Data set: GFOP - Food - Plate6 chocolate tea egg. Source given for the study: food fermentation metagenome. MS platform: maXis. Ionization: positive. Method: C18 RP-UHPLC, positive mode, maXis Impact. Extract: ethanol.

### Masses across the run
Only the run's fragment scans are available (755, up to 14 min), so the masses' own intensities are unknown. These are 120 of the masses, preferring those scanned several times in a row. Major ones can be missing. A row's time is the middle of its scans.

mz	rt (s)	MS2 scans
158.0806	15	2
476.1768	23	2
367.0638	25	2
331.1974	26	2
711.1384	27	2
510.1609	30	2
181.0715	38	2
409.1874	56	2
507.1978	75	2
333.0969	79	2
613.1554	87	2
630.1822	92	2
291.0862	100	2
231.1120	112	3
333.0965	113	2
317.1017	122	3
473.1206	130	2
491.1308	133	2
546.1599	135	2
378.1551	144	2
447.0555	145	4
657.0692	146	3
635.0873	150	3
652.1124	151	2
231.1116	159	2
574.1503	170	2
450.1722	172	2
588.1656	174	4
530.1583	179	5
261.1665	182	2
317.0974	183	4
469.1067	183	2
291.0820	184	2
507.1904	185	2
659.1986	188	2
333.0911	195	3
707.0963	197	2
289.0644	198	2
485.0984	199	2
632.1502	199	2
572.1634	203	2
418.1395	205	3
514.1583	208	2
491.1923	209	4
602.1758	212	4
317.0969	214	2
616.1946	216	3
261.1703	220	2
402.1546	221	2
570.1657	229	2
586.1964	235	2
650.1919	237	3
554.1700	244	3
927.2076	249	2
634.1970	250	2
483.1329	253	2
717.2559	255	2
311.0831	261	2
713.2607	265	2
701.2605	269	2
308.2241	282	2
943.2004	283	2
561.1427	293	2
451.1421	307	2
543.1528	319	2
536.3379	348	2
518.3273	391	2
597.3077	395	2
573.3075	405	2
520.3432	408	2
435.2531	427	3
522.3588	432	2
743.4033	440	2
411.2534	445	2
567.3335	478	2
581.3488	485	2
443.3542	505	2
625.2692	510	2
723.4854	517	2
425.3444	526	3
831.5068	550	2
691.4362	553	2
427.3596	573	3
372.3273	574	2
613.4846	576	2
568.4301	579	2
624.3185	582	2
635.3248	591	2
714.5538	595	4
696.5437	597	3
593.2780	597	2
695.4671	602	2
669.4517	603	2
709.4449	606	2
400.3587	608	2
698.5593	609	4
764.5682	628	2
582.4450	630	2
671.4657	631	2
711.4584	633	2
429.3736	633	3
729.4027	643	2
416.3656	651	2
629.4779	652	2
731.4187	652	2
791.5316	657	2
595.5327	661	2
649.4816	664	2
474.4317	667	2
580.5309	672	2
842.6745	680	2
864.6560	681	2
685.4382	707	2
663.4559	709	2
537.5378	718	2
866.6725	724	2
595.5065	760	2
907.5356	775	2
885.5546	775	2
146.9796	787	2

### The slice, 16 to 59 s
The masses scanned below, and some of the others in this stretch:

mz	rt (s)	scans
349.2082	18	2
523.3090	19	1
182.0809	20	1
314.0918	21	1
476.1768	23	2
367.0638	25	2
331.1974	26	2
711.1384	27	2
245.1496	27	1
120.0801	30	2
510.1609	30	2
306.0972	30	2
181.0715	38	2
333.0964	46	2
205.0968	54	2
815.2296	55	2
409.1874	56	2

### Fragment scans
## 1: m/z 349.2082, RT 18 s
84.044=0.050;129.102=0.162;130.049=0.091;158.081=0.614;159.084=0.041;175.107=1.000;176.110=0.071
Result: The ion is C14H29N4O6+. Confidence 1.00. Class: Carboxylic acids and derivatives.

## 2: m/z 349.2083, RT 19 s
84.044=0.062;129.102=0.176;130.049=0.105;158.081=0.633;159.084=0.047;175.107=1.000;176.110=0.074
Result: Fragments: 175.107 C7H15N2O3+, 158.081 C7H12NO3+. The ion is C14H29N4O6+. Confidence 1.00. Class: Carboxylic acids and derivatives.

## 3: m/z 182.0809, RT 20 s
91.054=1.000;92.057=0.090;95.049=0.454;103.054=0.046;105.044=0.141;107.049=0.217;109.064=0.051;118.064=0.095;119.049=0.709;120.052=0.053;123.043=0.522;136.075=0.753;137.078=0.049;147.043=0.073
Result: Fragment formulas: 136.075 C8H10NO+, 123.043 C7H7O2+, 119.049 C8H7O+, 107.049 C7H7O+, 95.049 C6H7O+, 91.054 C7H7+. [M+H]+, C9H11NO3, NC(Cc1ccc(O)cc1)C(=O)O, Tyrosine [level 2]. Class: Carboxylic acids and derivatives.

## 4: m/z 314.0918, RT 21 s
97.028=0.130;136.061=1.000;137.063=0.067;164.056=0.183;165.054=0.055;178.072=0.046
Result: C11H15N5O4S, [M+H]+: 5'-Deoxy-5'-(methylsulfinyl)adenosine or an isomer (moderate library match). CS(=O)CC1OC(n2cnc3c(N)ncnc32)C(O)C1O. Class: Nucleosides, nucleotides, and analogues > 5'-deoxyribonucleosides.

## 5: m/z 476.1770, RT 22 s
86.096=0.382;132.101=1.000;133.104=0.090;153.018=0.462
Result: Peaks explained: 153.018 C7H5O4+, 132.101 C6H14NO2+, 86.096 C5H12N+. Tentative composition C20H30NO12+. Confidence 0.73. Class: Carboxylic acids and derivatives.

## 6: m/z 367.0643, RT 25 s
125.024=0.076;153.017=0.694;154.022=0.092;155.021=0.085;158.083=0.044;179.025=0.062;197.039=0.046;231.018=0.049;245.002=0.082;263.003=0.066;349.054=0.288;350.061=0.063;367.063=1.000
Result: Neutral losses: H2O to 349.054. Peaks explained: 349.054 C14H14NaO9+, 245.002 C10H6NaO6+, 125.024 C6H5O3+. Likely Theogallin, O=C(OC1CC(O)(C(=O)O)CC(O)C1O)c1cc(O)c(O)c(O)c1 (C14H16O10, [M+Na]+). Confidence 0.71.
Ranked candidates for C14H16O10 [M+Na]+:
- Theogallin, O=C(OC1CC(O)(C(=O)O)CC(O)C1O)c1cc(O)c(O)c(O)c1, p=0.71
- 4-O-Galloylquinic acid, O=C(OC1C(O)CC(O)(C(=O)O)CC1O)c1cc(O)c(O)c(O)c1, p=0.15
- something else, p=0.14

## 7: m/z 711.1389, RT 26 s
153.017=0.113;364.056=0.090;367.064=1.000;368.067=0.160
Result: Elutes with scan 6, and together they fit one molecule, C14H16O10, as [M+Na]+ there and [2M+Na]+ here. That would make the ion C28H32NaO20+.

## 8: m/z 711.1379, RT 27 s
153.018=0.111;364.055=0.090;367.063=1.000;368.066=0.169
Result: Comes out with scan 6, and together they fit one molecule, C14H16O10, as [M+Na]+ there and [2M+Na]+ here. That would make the ion C28H32NaO20+.

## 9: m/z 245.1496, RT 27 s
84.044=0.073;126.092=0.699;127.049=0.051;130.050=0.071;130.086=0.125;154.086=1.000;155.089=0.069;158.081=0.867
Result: The ion is C11H21N2O4+. Confidence 0.93. Class: Carboxylic acids and derivatives.
Ranked candidates for C11H20N2O4 [M+H]+:
- 2-(butanoylamino)-5-(ethylamino)-5-oxopentanoic acid, CCCC(=O)NC(CCC(=O)NCC)C(=O)O, p=0.24
- something else, p=0.76

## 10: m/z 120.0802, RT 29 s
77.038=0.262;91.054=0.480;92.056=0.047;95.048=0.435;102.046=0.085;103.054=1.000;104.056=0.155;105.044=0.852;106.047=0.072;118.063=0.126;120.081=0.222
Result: Fragments: 103.054 C8H7+, 91.054 C7H7+, 77.038 C6H5+. The ion is C8H10N+. Confidence 1.00.

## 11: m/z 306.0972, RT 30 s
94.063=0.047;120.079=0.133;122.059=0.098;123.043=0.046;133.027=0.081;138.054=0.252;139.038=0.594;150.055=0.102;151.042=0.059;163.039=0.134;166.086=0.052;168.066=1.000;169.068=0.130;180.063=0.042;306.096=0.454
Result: Assigned ions: 168.066 C8H10NO3+, 139.038 C7H7O3+. Ion C15H16NO6+, likely [M+H]+ of C15H15NO6; structure open. Confidence 0.95.
Ranked candidates for C15H15NO6 [M+H]+:
- Nc1c(O)cc(C2Oc3cc(O)cc(O)c3CC2O)cc1O, p=0.15
- Nc1cc(C2Oc3cc(O)cc(O)c3CC2O)cc(O)c1O (in silico), p=0.04
- something else, p=0.81

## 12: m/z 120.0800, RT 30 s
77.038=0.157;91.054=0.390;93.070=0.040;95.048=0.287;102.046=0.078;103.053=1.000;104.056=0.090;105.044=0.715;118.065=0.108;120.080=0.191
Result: Fragment formulas: 103.053 C8H7+, 91.054 C7H7+. The ion is C8H10N+. Confidence 1.00.

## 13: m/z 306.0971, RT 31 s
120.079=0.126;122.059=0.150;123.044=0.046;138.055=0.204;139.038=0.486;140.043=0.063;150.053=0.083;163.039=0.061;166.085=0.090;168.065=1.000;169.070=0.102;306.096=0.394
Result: Assigned ions: 168.065 C8H10NO3+, 139.038 C7H7O3+. Ion C15H16NO6+, likely [M+H]+ of C15H15NO6; structure open. Confidence 0.95.
Ranked candidates for C15H15NO6 [M+H]+:
- Nc1c(O)cc(C2Oc3cc(O)cc(O)c3CC2O)cc1O, p=0.15
- Nc1cc(C2Oc3cc(O)cc(O)c3CC2O)cc(O)c1O (in silico), p=0.04
- something else, p=0.81

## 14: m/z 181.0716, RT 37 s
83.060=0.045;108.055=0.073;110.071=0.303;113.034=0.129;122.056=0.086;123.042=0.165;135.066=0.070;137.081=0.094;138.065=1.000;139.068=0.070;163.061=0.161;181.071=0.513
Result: Assigned product ions: 163.061 C7H7N4O+, 138.065 C6H8N3O+, 137.081 C6H9N4+, 113.034 C4H5N2O2+, 110.071 C5H8N3+, 108.055 C5H6N3+. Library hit: Theobromine; C7H8N4O2; [M+H]+; n1cn(C)c2c(=O)[nH]c(=O)n(C)c12. Class: Organoheterocyclic compounds > Imidazopyrimidines.

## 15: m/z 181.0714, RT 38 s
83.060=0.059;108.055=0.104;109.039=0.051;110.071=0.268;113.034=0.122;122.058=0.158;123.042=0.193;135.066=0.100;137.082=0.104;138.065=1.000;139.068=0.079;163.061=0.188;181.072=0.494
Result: Fragment formulas: 163.061 C7H7N4O+, 138.065 C6H8N3O+, 137.082 C6H9N4+, 113.034 C4H5N2O2+, 110.071 C5H8N3+, 108.055 C5H6N3+. Putatively Theobromine (C7H8N4O2, [M+H]+): Cn1cnc2c1c(=O)[nH]c(=O)n2C. Belongs to Organoheterocyclic compounds / Imidazopyrimidines.

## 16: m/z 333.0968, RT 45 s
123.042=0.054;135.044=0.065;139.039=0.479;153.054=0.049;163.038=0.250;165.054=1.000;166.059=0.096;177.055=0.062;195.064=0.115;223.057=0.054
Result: Fragments: 165.054 C9H9O3+, 163.038 C9H7O3+, 139.039 C7H7O3+. Ion C17H17O7+, likely [M+H]+ of C17H16O7; structure open. Confidence 0.98.

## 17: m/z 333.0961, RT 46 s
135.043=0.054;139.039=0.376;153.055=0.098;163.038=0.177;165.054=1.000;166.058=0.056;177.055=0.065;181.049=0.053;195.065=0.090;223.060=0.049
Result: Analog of Epigallocatechin (Oc1cc(O)c2c(c1)OC(c1cc(O)c(O)c(O)c1)C(O)C2); mass difference +26.0157, +C2H2. Ion C17H17O7+, neutral C17H16O7. The formula is firmer than the structure.

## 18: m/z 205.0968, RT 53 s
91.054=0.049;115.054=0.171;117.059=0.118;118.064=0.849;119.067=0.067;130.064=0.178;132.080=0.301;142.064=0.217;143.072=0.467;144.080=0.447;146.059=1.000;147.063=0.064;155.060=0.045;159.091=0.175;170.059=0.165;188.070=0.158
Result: Putatively Tryptophan (C11H12N2O2, [M+H]+): c12ccccc1c(CC(N)C(=O)O)c[nH]2. Compound class: Organoheterocyclic compounds / Indoles and derivatives.

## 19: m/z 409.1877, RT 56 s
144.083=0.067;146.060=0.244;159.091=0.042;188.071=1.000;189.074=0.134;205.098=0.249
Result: Comes out with scan 18, and the two masses fit one molecule, C11H12N2O2, as [M+H]+ there and [2M+H]+ here. So this ion is probably C22H25N4O4+.

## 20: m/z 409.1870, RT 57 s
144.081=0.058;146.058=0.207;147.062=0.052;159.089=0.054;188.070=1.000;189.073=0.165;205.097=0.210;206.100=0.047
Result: Elutes with scan 18, and together they fit one molecule, C11H12N2O2, as [M+H]+ there and [2M+H]+ here. That would make the ion C22H25N4O4+.

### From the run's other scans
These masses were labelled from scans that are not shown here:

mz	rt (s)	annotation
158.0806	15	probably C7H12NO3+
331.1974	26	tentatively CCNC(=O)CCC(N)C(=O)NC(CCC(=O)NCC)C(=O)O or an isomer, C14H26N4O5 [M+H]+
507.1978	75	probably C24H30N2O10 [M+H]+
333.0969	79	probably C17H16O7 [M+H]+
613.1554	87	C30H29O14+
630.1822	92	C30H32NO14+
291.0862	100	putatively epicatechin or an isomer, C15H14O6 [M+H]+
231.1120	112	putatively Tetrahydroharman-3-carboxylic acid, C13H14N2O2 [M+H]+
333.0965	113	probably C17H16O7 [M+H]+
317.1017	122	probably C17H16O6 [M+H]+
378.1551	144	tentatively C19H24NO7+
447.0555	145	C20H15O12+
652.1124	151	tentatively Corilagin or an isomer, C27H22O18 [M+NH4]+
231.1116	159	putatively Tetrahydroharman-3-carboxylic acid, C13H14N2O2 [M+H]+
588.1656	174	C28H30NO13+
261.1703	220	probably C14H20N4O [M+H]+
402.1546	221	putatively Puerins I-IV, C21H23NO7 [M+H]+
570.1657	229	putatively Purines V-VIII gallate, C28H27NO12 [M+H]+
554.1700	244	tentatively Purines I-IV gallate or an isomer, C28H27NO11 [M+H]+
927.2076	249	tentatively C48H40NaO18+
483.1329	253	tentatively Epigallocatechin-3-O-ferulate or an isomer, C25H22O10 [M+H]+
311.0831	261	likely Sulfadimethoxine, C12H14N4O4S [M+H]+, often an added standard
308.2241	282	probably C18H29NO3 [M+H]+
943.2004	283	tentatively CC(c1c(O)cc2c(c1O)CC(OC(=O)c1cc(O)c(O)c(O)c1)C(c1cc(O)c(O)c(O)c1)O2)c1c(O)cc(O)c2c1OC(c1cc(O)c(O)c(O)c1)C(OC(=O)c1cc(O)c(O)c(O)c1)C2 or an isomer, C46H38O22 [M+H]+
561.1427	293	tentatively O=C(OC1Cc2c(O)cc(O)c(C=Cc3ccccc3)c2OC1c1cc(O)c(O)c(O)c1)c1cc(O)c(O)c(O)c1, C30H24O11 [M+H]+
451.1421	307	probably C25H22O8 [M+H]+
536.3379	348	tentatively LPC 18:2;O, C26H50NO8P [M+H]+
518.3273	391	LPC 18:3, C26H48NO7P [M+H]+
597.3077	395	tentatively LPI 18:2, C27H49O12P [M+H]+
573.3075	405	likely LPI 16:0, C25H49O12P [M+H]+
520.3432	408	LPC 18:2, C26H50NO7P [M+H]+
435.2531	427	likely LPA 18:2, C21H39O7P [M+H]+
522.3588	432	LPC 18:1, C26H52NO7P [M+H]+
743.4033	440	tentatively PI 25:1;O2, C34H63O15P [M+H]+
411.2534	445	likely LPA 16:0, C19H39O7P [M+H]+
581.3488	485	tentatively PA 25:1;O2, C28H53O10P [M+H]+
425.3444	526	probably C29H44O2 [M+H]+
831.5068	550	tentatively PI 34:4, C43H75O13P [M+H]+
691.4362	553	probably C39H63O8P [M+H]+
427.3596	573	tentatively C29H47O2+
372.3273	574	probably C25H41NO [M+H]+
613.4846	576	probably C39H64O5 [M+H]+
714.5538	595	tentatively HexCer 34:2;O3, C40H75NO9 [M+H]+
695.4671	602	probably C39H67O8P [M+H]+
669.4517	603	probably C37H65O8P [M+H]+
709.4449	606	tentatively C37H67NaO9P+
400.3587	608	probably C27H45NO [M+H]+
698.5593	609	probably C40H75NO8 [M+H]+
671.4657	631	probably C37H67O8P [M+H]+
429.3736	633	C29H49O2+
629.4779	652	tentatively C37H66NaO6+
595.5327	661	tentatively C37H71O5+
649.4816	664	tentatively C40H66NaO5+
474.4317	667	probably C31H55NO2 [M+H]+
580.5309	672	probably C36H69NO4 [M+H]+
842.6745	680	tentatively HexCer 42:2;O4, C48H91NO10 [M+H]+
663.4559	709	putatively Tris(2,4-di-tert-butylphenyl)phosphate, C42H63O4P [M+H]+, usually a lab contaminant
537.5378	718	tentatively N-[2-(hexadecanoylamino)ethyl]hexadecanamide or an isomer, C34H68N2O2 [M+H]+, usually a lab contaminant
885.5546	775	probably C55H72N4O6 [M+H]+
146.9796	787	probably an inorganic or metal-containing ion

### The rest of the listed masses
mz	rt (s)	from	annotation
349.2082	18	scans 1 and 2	C14H29N4O6+
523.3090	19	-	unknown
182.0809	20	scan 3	putatively Tyrosine, C9H11NO3 [M+H]+
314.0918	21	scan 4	tentatively 5'-Deoxy-5'-(methylsulfinyl)adenosine or an isomer, C11H15N5O4S [M+H]+
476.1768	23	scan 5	tentatively C20H30NO12+
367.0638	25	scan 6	likely Theogallin, C14H16O10 [M+Na]+
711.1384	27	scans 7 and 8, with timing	probably [2M+Na]+ of the molecule that gives 367.0638 (likely Theogallin)
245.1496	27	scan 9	C11H21N2O4+
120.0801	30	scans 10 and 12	C8H10N+
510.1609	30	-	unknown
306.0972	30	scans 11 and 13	probably C15H15NO6 [M+H]+
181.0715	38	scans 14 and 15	putatively Theobromine, C7H8N4O2 [M+H]+
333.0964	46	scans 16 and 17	probably C17H16O7 [M+H]+
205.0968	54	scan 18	putatively Tryptophan, C11H12N2O2 [M+H]+
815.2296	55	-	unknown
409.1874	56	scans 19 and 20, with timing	probably [2M+H]+ of the molecule that gives 205.0968 (putatively Tryptophan)
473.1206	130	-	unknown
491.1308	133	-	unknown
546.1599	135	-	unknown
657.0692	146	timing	probably [M+Na]+ of the molecule that gives 652.1124 (tentatively Corilagin or an isomer)
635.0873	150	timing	probably [M+H]+ of the molecule that gives 652.1124 (tentatively Corilagin or an isomer)
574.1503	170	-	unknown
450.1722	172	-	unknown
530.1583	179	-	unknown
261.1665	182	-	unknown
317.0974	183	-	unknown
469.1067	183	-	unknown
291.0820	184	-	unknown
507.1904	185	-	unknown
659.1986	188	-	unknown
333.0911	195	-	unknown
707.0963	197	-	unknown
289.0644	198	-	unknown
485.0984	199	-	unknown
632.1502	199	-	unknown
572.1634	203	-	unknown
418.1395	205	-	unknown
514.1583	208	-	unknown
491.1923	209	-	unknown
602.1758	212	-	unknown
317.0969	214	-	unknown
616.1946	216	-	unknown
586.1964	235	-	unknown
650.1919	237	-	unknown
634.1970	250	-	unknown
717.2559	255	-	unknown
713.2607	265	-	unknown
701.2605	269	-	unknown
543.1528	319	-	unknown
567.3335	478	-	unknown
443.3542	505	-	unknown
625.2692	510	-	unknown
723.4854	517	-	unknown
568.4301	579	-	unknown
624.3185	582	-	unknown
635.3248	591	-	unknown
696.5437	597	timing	probably [M+H-H2O]+ of the molecule that gives 714.5538 (tentatively HexCer 34:2;O3)
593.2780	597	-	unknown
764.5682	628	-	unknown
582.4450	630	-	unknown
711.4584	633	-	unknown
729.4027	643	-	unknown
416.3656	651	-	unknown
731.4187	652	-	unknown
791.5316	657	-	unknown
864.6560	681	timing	probably [M+Na]+ of the molecule that gives 842.6745 (tentatively HexCer 42:2;O4)
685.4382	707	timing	probably [M+Na]+ of the molecule that gives 663.4559 (putatively Tris(2,4-di-tert-butylphenyl)phosphate), usually a lab contaminant
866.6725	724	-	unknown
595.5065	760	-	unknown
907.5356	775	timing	probably [M+Na]+ of the molecule that gives 885.5546 (C55H72N4O6)

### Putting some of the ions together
- At 25 s, 2 masses probably come from one molecule, likely Theogallin (C14H16O10): 367.0638 [M+Na]+ and 711.1384 [2M+Na]+.
- At 54 s, 2 masses probably come from one molecule, putatively Tryptophan (C11H12N2O2): 205.0968 [M+H]+ and 409.1874 [2M+H]+.
- At 151 s, 3 masses probably come from one molecule, tentatively Corilagin or an isomer (C27H22O18): 652.1124 [M+NH4]+, 635.0873 [M+H]+ and 657.0692 [M+Na]+.
- At 595 s, 2 masses probably come from one molecule, tentatively HexCer 34:2;O3 (C40H75NO9): 714.5538 [M+H]+ and 696.5437 [M+H-H2O]+.
- At 680 s, 2 masses probably come from one molecule, tentatively HexCer 42:2;O4 (C48H91NO10): 842.6745 [M+H]+ and 864.6560 [M+Na]+.
- At 709 s, 2 masses probably come from one molecule, putatively Tris(2,4-di-tert-butylphenyl)phosphate (C42H63O4P), usually a lab contaminant: 663.4559 [M+H]+ and 685.4382 [M+Na]+.
- At 775 s, 2 masses probably come from one molecule, C55H72N4O6: 885.5546 [M+H]+ and 907.5356 [M+Na]+.